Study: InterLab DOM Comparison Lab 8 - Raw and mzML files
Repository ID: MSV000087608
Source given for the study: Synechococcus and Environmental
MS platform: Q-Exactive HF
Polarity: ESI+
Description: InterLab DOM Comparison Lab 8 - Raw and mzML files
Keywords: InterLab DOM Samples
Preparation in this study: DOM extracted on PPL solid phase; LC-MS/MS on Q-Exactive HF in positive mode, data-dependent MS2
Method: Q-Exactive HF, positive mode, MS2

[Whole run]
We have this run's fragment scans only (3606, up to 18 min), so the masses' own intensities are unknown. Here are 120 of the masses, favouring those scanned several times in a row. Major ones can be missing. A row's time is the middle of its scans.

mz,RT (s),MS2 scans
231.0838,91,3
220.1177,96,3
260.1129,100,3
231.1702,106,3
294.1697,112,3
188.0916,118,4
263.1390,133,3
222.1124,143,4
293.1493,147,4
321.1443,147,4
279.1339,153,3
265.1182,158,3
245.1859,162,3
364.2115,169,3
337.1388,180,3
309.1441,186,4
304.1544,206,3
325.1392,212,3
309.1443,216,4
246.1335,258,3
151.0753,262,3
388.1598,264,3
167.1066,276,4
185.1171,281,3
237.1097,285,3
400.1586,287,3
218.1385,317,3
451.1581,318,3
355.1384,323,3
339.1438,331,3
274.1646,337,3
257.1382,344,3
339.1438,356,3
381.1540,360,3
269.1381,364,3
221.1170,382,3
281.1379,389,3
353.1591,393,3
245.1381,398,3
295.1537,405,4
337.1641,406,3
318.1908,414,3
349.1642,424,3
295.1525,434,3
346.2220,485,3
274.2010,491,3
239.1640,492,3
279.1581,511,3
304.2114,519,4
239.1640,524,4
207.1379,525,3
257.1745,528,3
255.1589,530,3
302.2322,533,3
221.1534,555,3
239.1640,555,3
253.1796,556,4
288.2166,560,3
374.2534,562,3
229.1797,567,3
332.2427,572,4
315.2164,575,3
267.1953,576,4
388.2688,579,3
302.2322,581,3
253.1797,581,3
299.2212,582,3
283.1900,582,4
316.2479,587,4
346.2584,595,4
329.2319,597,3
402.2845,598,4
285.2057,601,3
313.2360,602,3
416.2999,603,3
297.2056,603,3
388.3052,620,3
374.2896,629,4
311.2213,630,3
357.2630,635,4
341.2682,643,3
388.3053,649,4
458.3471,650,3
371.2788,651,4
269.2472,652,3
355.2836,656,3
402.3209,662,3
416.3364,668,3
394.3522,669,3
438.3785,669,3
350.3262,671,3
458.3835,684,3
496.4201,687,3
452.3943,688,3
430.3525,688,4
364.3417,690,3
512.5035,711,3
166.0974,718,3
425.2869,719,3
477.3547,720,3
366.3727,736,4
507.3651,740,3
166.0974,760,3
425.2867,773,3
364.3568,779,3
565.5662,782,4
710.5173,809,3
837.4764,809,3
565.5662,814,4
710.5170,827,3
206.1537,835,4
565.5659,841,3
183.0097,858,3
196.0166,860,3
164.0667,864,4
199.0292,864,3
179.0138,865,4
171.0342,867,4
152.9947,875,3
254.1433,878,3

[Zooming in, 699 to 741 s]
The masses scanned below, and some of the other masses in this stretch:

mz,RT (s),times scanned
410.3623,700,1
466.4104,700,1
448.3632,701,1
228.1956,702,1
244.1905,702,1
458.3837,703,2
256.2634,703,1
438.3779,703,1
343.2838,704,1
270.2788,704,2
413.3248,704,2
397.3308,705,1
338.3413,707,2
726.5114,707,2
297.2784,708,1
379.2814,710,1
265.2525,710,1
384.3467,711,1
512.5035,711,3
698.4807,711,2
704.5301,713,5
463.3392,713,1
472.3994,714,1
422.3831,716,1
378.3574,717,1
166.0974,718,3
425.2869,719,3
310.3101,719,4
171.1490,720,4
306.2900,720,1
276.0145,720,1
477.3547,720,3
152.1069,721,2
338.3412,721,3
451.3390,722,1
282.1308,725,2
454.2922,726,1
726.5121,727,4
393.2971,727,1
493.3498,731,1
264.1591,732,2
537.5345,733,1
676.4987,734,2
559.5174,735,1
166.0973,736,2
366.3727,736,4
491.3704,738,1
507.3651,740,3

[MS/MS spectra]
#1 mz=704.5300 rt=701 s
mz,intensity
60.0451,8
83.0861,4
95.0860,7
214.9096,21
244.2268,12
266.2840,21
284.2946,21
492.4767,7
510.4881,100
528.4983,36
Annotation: [M+H]+ of C38H73NO10; a weak lead is Alpha-Galactouronosylceramide II, CCCCCCCCCCCCCCCC(O)C(COC1OC(C(=O)O)C(O)C(O)C1O)NC(=O)C(O)CCCCCCCCCCCC or something close to it.
Peak formulas, by exact mass:
  528.4983: C32H66NO4+
  510.4881: C32H64NO3+
  284.2946: C18H38NO+
  266.2840: C18H36N+
  244.2268: C14H30NO2+
  95.0860: C7H11+
  83.0861: C6H11+
  60.0451: C2H6NO+

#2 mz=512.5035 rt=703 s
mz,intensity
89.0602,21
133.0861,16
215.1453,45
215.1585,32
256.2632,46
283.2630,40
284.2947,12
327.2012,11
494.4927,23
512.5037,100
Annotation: Tentative composition C32H66NO3+. May be an in-source fragment.
Peak formulas, by exact mass:
  512.5037: C32H66NO3+ precursor
  494.4927: C32H64NO2+ (loss of H2O)
  284.2947: C18H38NO+
  283.2630: C18H35O2+
  256.2632: C16H34NO+

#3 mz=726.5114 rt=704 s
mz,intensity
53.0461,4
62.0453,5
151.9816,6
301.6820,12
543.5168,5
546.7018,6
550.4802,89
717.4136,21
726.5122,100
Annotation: [M+Na]+ of C38H73NO10; a weak lead is Alpha-Galactouronosylceramide II, CCCCCCCCCCCCCCCC(O)C(COC1OC(C(=O)O)C(O)C(O)C1O)NC(=O)C(O)CCCCCCCCCCCC or something close to it. This ion alone may not settle the call.
Peak formulas, by exact mass:
  726.5122: C38H73NNaO10+ precursor
  550.4802: C32H65NNaO4+

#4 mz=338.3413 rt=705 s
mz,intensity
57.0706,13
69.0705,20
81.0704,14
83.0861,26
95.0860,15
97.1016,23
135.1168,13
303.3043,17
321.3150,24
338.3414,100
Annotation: C22H44NO+; most likely C22H43NO as [M+H]+. No structure assigned.
Peak formulas, by exact mass:
  338.3414: C22H44NO+ precursor
  321.3150: C22H41O+ (loss of NH3)
  303.3043: C22H39+ (loss of H2O + NH3)
  135.1168: C10H15+
  97.1016: C7H13+
  95.0860: C7H11+
  83.0861: C6H11+
  81.0704: C6H9+
  69.0705: C5H9+
  57.0706: C4H9+

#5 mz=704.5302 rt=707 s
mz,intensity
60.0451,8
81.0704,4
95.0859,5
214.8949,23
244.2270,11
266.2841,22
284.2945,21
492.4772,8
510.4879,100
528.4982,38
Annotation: [M+H]+ of C38H73NO10; a weak lead is Alpha-Galactouronosylceramide II, CCCCCCCCCCCCCCCC(O)C(COC1OC(C(=O)O)C(O)C(O)C1O)NC(=O)C(O)CCCCCCCCCCCC or something close to it.
Peak formulas, by exact mass:
  528.4982: C32H66NO4+
  510.4879: C32H64NO3+
  492.4772: C32H62NO2+
  284.2945: C18H38NO+
  266.2841: C18H36N+
  244.2270: C14H30NO2+
  95.0859: C7H11+
  81.0704: C6H9+
  60.0451: C2H6NO+

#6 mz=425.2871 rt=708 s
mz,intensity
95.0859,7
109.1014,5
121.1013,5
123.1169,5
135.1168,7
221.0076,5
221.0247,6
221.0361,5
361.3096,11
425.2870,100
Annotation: Tentative composition C22H42NaO6+. This ion alone may not settle the call.
Peak formulas, by exact mass:
  425.2870: C22H42NaO6+ precursor
  135.1168: C10H15+
  123.1169: C9H15+
  121.1013: C9H13+
  109.1014: C8H13+
  95.0859: C7H11+

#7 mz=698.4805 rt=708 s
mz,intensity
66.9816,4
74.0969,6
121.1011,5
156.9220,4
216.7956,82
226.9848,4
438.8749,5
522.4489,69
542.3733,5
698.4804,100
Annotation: Ion formula C36H69NNaO10+; adduct and structure open. This ion alone may not settle the call.

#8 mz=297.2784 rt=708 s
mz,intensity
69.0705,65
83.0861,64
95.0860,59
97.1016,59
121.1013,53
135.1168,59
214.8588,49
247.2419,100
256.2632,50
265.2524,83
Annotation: A weak lead: FA 18:1 methyl ester, C19H36O2, [M+H]+.
Peak formulas, by exact mass:
  265.2524: C18H33O+ (loss of CH4O)
  247.2419: C18H31+
  135.1168: C10H15+
  121.1013: C9H13+
  97.1016: C7H13+
  95.0860: C7H11+
  83.0861: C6H11+
  69.0705: C5H9+

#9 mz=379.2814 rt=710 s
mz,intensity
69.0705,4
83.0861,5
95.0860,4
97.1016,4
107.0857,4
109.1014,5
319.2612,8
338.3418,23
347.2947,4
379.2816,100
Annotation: C21H40NaO4+; most likely C21H40O4 as [M+Na]+. No structure assigned. This ion alone may not settle the call.
Peak formulas, by exact mass:
  379.2816: C21H40NaO4+ precursor
  319.2612: C19H36NaO2+ (loss of C2H4O2)
  109.1014: C8H13+
  107.0857: C8H11+
  97.1016: C7H13+
  95.0860: C7H11+
  83.0861: C6H11+
  69.0705: C5H9+

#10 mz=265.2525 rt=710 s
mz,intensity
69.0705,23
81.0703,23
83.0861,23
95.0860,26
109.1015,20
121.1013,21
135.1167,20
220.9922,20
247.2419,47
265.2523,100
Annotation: Ion formula C18H33O+; adduct and structure open.
Peak formulas, by exact mass:
  265.2523: C18H33O+ precursor
  247.2419: C18H31+ (loss of H2O)
  135.1167: C10H15+
  121.1013: C9H13+
  109.1015: C8H13+
  95.0860: C7H11+
  83.0861: C6H11+
  81.0703: C6H9+
  69.0705: C5H9+

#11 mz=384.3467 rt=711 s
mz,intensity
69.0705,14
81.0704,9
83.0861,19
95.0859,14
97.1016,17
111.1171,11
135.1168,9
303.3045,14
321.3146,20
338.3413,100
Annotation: Ion formula C23H46NO3+; adduct and structure open.

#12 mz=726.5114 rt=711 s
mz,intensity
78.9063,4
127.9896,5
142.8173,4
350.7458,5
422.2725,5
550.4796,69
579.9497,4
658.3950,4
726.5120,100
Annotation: Tentative composition C38H73NNaO10+. This scan alone may not settle the call.

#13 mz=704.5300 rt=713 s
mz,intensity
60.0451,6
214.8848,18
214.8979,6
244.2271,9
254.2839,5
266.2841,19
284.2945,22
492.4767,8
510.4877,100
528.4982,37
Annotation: [M+H]+ of C38H73NO10; a weak lead is Alpha-Galactouronosylceramide II, CCCCCCCCCCCCCCCC(O)C(COC1OC(C(=O)O)C(O)C(O)C1O)NC(=O)C(O)CCCCCCCCCCCC or something close to it. Class: Sphingolipids.
Peak formulas, by exact mass:
  528.4982: C32H66NO4+
  510.4877: C32H64NO3+
  284.2945: C18H38NO+
  266.2841: C18H36N+
  254.2839: C17H36N+
  244.2271: C14H30NO2+
  60.0451: C2H6NO+

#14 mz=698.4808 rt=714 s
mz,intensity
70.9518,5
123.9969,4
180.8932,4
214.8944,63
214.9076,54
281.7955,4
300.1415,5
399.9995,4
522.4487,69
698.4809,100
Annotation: Ion formula C36H69NNaO10+; adduct and structure open. This ion alone may not settle the call.

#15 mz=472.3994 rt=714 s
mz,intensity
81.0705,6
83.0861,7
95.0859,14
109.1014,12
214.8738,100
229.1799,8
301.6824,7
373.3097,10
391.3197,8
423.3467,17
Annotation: Tentative composition C27H54NO5+.

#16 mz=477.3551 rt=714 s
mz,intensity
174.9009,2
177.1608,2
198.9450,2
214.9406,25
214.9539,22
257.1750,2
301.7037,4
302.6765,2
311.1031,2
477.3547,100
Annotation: Tentative composition C27H50NaO5+. This ion alone may not settle the call.

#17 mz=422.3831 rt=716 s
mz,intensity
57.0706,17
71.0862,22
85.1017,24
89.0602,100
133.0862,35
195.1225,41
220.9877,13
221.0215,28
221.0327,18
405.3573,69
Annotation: [M+NH4]+ of C23H48O5; a weak lead is 2-[2-[2-(2-pentadecoxyethoxy)ethoxy]ethoxy]ethanol, CCCCCCCCCCCCCCCOCCOCCOCCOCCO or something close to it.
Peak formulas, by exact mass:
  405.3573: C23H49O5+ (loss of NH3)
  195.1225: C8H19O5+
  85.1017: C6H13+
  71.0862: C5H11+
  57.0706: C4H9+

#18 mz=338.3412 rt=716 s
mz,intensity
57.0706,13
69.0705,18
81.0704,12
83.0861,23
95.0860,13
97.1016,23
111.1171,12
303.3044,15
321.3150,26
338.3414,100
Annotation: C22H44NO+; most likely C22H43NO as [M+H]+. No structure assigned. Class: Fatty Acyls.
Peak formulas, by exact mass:
  338.3414: C22H44NO+ precursor
  321.3150: C22H41O+ (loss of NH3)
  303.3044: C22H39+ (loss of H2O + NH3)
  111.1171: C8H15+
  97.1016: C7H13+
  95.0860: C7H11+
  83.0861: C6H11+
  81.0704: C6H9+
  69.0705: C5H9+
  57.0706: C4H9+

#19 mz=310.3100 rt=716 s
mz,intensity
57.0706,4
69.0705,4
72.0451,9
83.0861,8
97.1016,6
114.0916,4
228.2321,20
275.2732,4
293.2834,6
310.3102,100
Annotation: A weak lead: FA 20:1 amide, C20H39NO, [M+H]+.
Peak formulas, by exact mass:
  310.3102: C20H40NO+ precursor
  275.2732: C20H35+ (loss of H2O + NH3)
  228.2321: C14H30NO+ (loss of C6H10)
  114.0916: C6H12NO+
  97.1016: C7H13+
  83.0861: C6H11+
  72.0451: C3H6NO+
  69.0705: C5H9+
  57.0706: C4H9+

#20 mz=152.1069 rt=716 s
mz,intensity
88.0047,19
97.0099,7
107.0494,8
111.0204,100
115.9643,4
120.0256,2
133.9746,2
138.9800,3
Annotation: Tentative composition C9H14NO+. Much of the strong signal is not assigned to this ion.

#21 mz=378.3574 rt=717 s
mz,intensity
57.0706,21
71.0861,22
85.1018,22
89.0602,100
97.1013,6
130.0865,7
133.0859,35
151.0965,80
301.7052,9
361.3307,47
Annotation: [M+NH4]+ of C21H44O4; a weak lead is 2-[2-(2-pentadecoxyethoxy)ethoxy]ethanol, CCCCCCCCCCCCCCCOCCOCCOCCO or something close to it. Class: Organooxygen compounds.
Peak formulas, by exact mass:
  151.0965: C6H15O4+
  97.1013: C7H13+
  85.1018: C6H13+
  71.0861: C5H11+
  57.0706: C4H9+

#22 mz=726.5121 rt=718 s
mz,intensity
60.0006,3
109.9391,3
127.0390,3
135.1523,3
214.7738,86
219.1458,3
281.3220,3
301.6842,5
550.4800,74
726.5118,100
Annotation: Tentative composition C38H73NNaO10+. This scan alone may not settle the call.

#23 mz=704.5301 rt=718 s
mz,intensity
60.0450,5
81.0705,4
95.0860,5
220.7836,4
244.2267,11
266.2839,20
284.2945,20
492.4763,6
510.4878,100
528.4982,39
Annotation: [M+H]+ of C38H73NO10; a weak lead is Alpha-Galactouronosylceramide II, CCCCCCCCCCCCCCCC(O)C(COC1OC(C(=O)O)C(O)C(O)C1O)NC(=O)C(O)CCCCCCCCCCCC or something close to it.
Peak formulas, by exact mass:
  528.4982: C32H66NO4+
  510.4878: C32H64NO3+
  284.2945: C18H38NO+
  266.2839: C18H36N+
  244.2267: C14H30NO2+
  95.0860: C7H11+
  60.0450: C2H6NO+

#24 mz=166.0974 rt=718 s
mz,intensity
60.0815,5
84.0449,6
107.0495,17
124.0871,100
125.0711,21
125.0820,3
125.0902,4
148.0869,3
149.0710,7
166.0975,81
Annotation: C8H12N3O+; most likely C8H11N3O as [M+H]+. No structure assigned.
Peak formulas, by exact mass:
  166.0975: C8H12N3O+ precursor
  149.0710: C8H9N2O+ (loss of NH3)
  125.0711: C6H9N2O+ (loss of C2H3N)
  124.0871: C6H10N3+ (loss of C2H2O)
  107.0495: C7H7O+ (loss of CH5N3)
  84.0449: C4H6NO+ (loss of C4H6N2)
Ranked candidates for C8H11N3O [M+H]+:
  N-(2,5-dimethylpyrimidin-4-yl)acetamide, CC(=O)Nc1nc(C)ncc1C (in silico) (0.09)
  CC(=O)Nc1cnc(C)nc1C (in silico) (0.04)
  CC(=O)Nc1nc(C)cnc1C (in silico) (0.04)
  not listed (0.83)

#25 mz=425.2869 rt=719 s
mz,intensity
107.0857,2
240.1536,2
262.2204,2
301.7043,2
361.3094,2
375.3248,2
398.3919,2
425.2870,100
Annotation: Tentative composition C22H42NaO6+. This ion alone may not settle the call.

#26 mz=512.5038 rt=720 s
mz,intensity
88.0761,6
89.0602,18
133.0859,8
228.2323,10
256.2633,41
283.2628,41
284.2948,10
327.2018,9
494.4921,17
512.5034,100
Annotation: Tentative composition C32H66NO3+. May be an in-source fragment.
Peak formulas, by exact mass:
  512.5034: C32H66NO3+ precursor
  284.2948: C18H38NO+
  283.2628: C18H35O2+
  256.2633: C16H34NO+
  228.2323: C14H30NO+
  88.0761: C4H10NO+

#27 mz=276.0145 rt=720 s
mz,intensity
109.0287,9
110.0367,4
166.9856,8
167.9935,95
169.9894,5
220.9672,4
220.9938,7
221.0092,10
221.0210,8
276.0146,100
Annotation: Tentative composition C13H10NO2S2+. Class: Benzothiazoles.
Peak formulas, by exact mass:
  276.0146: C13H10NO2S2+ precursor
  221.0092: C11H9OS2+ (loss of C2HNO)
  167.9935: C7H6NS2+
  109.0287: C6H5O2+
Ranked candidates for C13H9NO2S2 [M+H]+:
  2-(1,3-benzothiazol-2-ylsulfanyl)benzene-1,4-diol, Oc1ccc(O)c(Sc2nc3ccccc3s2)c1 (0.25)
  not listed (0.75)

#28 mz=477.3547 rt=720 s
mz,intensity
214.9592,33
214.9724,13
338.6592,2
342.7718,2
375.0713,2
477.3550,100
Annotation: Tentative composition C27H50NaO5+. This ion alone may not settle the call.

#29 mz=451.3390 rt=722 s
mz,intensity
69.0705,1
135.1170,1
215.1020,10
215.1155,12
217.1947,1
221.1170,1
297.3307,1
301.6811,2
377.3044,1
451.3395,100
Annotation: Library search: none. Formula: undetermined. By mass alone: 135.1170 C10H15+, 69.0705 C5H9+.

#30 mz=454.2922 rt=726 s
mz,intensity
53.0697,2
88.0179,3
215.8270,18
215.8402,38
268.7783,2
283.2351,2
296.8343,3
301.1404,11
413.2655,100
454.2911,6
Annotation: Tentative composition C21H45NO7P+.

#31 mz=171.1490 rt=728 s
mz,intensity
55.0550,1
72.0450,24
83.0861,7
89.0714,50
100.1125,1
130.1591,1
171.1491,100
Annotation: C9H19N2O+; most likely C9H18N2O as [M+H]+. No structure assigned.
Peak formulas, by exact mass:
  171.1491: C9H19N2O+ precursor
  89.0714: C3H9N2O+ (loss of C6H10)
  83.0861: C6H11+ (loss of C3H8N2O)
  72.0450: C3H6NO+ (loss of C6H13N)
Ranked candidates for C9H18N2O [M+H]+:
  3-Cyclohexyl-1,1-dimethylurea, CN(C)C(=O)NC1CCCCC1 (0.28)
  not listed (0.72)

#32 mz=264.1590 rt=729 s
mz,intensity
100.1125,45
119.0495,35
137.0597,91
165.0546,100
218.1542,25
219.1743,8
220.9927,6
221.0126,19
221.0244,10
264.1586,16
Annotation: C15H22NO3+; most likely C15H21NO3 as [M+H]+. No structure assigned.
Peak formulas, by exact mass:
  264.1586: C15H22NO3+ precursor
  218.1542: C14H20NO+ (loss of CH2O2)
  165.0546: C9H9O3+ (loss of C6H13N)
  137.0597: C8H9O2+
  119.0495: C8H7O+
  100.1125: C6H14N+
Ranked candidates for C15H21NO3 [M+H]+:
  2-(cyclohexylamino)-2-(4-hydroxyphenyl)propanoic acid, CC(NC1CCCCC1)(C(=O)O)c1ccc(O)cc1 (0.21)
  not listed (0.79)

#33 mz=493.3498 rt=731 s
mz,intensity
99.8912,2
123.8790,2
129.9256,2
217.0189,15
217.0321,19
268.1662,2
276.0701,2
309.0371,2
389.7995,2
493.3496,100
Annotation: Ion formula C27H50NaO6+; adduct and structure open. This ion alone may not settle the call.

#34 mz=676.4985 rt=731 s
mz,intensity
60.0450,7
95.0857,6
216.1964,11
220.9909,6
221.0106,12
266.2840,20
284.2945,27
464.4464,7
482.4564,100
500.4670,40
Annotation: C36H70NO10+; most likely C36H69NO10 as [M+H]+. No structure assigned.
Peak formulas, by exact mass:
  500.4670: C30H62NO4+
  482.4564: C30H60NO3+
  464.4464: C30H58NO2+
  284.2945: C18H38NO+
  266.2840: C18H36N+
  216.1964: C12H26NO2+
  95.0857: C7H11+
  60.0450: C2H6NO+
Ranked candidates for C36H69NO10 [M+H]+:
  CCCCCCCCCCCCCCCC(O)C(COC1OC(C(=O)O)C(O)C(O)C1O)NC(=O)C(O)CCCCCCCCCC (in silico) (0.19)
  not listed (0.81)

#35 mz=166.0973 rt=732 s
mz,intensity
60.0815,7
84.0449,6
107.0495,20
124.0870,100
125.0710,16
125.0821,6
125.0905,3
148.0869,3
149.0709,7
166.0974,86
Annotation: C8H12N3O+; most likely C8H11N3O as [M+H]+. No structure assigned.
Peak formulas, by exact mass:
  166.0974: C8H12N3O+ precursor
  149.0709: C8H9N2O+ (loss of NH3)
  125.0710: C6H9N2O+ (loss of C2H3N)
  124.0870: C6H10N3+ (loss of C2H2O)
  107.0495: C7H7O+ (loss of CH5N3)
  84.0449: C4H6NO+ (loss of C4H6N2)
Ranked candidates for C8H11N3O [M+H]+:
  N-(2,5-dimethylpyrimidin-4-yl)acetamide, CC(=O)Nc1nc(C)ncc1C (in silico) (0.09)
  CC(=O)Nc1cnc(C)nc1C (in silico) (0.04)
  CC(=O)Nc1nc(C)cnc1C (in silico) (0.04)
  not listed (0.83)

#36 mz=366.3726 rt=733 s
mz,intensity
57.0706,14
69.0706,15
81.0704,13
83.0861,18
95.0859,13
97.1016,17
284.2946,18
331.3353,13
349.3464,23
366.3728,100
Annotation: A weak lead: FA 24:1 amide, C24H47NO, [M+H]+.
Peak formulas, by exact mass:
  366.3728: C24H48NO+ precursor
  349.3464: C24H45O+ (loss of NH3)
  284.2946: C18H38NO+ (loss of C6H10)
  97.1016: C7H13+
  95.0859: C7H11+
  83.0861: C6H11+
  81.0704: C6H9+
  69.0706: C5H9+
  57.0706: C4H9+

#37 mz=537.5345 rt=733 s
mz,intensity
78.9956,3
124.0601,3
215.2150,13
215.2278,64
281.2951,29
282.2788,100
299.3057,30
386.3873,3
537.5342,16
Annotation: C34H69N2O2+; most likely C34H68N2O2 as [M+H]+. No structure assigned.
Peak formulas, by exact mass:
  537.5342: C34H69N2O2+ precursor
  299.3057: C18H39N2O+
  282.2788: C18H36NO+
  281.2951: C18H37N2+
Ranked candidates for C34H68N2O2 [M+H]+:
  N-[2-(hexadecanoylamino)ethyl]hexadecanamide, CCCCCCCCCCCCCCCC(=O)NCCNC(=O)CCCCCCCCCCCCCCC (0.41)
  not listed (0.59)

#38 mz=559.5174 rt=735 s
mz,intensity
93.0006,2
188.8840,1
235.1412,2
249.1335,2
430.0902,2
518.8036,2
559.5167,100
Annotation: Ion formula C34H68N2NaO2+; adduct and structure open. This ion alone may not settle the call.

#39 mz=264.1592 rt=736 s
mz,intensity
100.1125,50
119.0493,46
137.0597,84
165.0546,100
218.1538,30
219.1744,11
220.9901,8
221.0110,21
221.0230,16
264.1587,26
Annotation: C15H22NO3+; most likely C15H21NO3 as [M+H]+. No structure assigned. Class: Carboxylic acids and derivatives.
Peak formulas, by exact mass:
  264.1587: C15H22NO3+ precursor
  218.1538: C14H20NO+ (loss of CH2O2)
  165.0546: C9H9O3+ (loss of C6H13N)
  137.0597: C8H9O2+
  119.0493: C8H7O+
  100.1125: C6H14N+
Ranked candidates for C15H21NO3 [M+H]+:
  2-(cyclohexylamino)-2-(4-hydroxyphenyl)propanoic acid, CC(NC1CCCCC1)(C(=O)O)c1ccc(O)cc1 (0.21)
  not listed (0.79)

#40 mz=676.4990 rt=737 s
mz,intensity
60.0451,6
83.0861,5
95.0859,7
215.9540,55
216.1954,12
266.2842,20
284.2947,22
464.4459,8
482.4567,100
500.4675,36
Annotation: C36H70NO10+; most likely C36H69NO10 as [M+H]+. No structure assigned.
Peak formulas, by exact mass:
  500.4675: C30H62NO4+
  482.4567: C30H60NO3+
  464.4459: C30H58NO2+
  284.2947: C18H38NO+
  266.2842: C18H36N+
  216.1954: C12H26NO2+
  95.0859: C7H11+
  83.0861: C6H11+
  60.0451: C2H6NO+
Ranked candidates for C36H69NO10 [M+H]+:
  CCCCCCCCCCCCCCCC(O)C(COC1OC(C(=O)O)C(O)C(O)C1O)NC(=O)C(O)CCCCCCCCCC (in silico) (0.19)
  not listed (0.81)

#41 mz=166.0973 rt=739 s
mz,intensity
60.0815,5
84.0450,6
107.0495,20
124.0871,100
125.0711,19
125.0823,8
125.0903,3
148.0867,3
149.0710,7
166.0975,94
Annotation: C8H12N3O+; most likely C8H11N3O as [M+H]+. No structure assigned.
Peak formulas, by exact mass:
  166.0975: C8H12N3O+ precursor
  149.0710: C8H9N2O+ (loss of NH3)
  125.0711: C6H9N2O+ (loss of C2H3N)
  124.0871: C6H10N3+ (loss of C2H2O)
  107.0495: C7H7O+ (loss of CH5N3)
  84.0450: C4H6NO+ (loss of C4H6N2)
Ranked candidates for C8H11N3O [M+H]+:
  N-(2,5-dimethylpyrimidin-4-yl)acetamide, CC(=O)Nc1nc(C)ncc1C (in silico) (0.09)
  CC(=O)Nc1cnc(C)nc1C (in silico) (0.04)
  CC(=O)Nc1nc(C)cnc1C (in silico) (0.04)
  not listed (0.83)

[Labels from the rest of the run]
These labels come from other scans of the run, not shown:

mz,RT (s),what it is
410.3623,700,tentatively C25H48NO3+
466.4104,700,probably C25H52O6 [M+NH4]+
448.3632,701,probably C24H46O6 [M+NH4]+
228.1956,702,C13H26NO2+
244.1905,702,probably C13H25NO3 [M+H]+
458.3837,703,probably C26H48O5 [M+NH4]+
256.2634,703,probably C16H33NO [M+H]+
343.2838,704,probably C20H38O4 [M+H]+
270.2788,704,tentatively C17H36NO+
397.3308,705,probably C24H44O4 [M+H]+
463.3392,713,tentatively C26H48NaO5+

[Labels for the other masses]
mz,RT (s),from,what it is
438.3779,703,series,"probably a PEG-type polymer or detergent, in a series with steps of C2H4O"
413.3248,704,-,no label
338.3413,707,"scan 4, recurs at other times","probably C22H43NO [M+H]+ (perhaps background, or a peak's tail)"
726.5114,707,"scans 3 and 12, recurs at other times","tentatively Alpha-Galactouronosylceramide II or an isomer, C38H73NO10 [M+Na]+ (perhaps background, or a peak's tail)"
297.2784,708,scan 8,"tentatively FA 18:1 methyl ester, C19H36O2 [M+H]+"
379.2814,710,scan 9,probably C21H40O4 [M+Na]+
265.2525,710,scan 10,C18H33O+
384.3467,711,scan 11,probably C23H46NO3+
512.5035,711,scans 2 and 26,tentatively C32H66NO3+
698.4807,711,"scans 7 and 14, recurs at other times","probably C36H69NNaO10+ (perhaps background, or a peak's tail)"
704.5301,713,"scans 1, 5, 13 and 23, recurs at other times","tentatively Alpha-Galactouronosylceramide II or an isomer, C38H73NO10 [M+H]+ (perhaps background, or a peak's tail)"
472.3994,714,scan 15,tentatively C27H54NO5+
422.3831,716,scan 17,"tentatively 2-[2-[2-(2-pentadecoxyethoxy)ethoxy]ethoxy]ethanol or an isomer, C23H48O5 [M+NH4]+, usually a lab contaminant"
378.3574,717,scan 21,"tentatively 2-[2-(2-pentadecoxyethoxy)ethoxy]ethanol or an isomer, C21H44O4 [M+NH4]+, usually a lab contaminant"
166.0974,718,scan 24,probably C8H11N3O [M+H]+
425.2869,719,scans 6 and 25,tentatively C22H42NaO6+
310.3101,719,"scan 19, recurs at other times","tentatively FA 20:1 amide, C20H39NO [M+H]+, usually a lab contaminant (perhaps background, or a peak's tail)"
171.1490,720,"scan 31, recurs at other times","probably C9H18N2O [M+H]+ (perhaps background, or a peak's tail)"
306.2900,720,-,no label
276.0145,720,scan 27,tentatively C13H10NO2S2+
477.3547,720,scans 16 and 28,tentatively C27H50NaO5+
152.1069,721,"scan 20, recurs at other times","tentatively C9H14NO+ (the spectrum may be mixed) (perhaps background, or a peak's tail)"
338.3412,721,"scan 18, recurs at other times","probably C22H43NO [M+H]+ (perhaps background, or a peak's tail)"
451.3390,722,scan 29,no label
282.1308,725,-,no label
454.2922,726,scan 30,tentatively C21H45NO7P+
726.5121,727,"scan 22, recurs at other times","tentatively C38H73NNaO10+ (perhaps background, or a peak's tail)"
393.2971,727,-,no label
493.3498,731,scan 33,probably C27H50NaO6+
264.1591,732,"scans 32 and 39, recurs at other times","probably C15H21NO3 [M+H]+ (perhaps background, or a peak's tail)"
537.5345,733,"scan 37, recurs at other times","probably C34H68N2O2 [M+H]+ (perhaps background, or a peak's tail)"
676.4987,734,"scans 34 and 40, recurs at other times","probably C36H69NO10 [M+H]+ (perhaps background, or a peak's tail)"
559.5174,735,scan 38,probably C34H68N2NaO2+
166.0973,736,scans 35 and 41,probably C8H11N3O [M+H]+
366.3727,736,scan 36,"tentatively FA 24:1 amide, C24H47NO [M+H]+, usually a lab contaminant"
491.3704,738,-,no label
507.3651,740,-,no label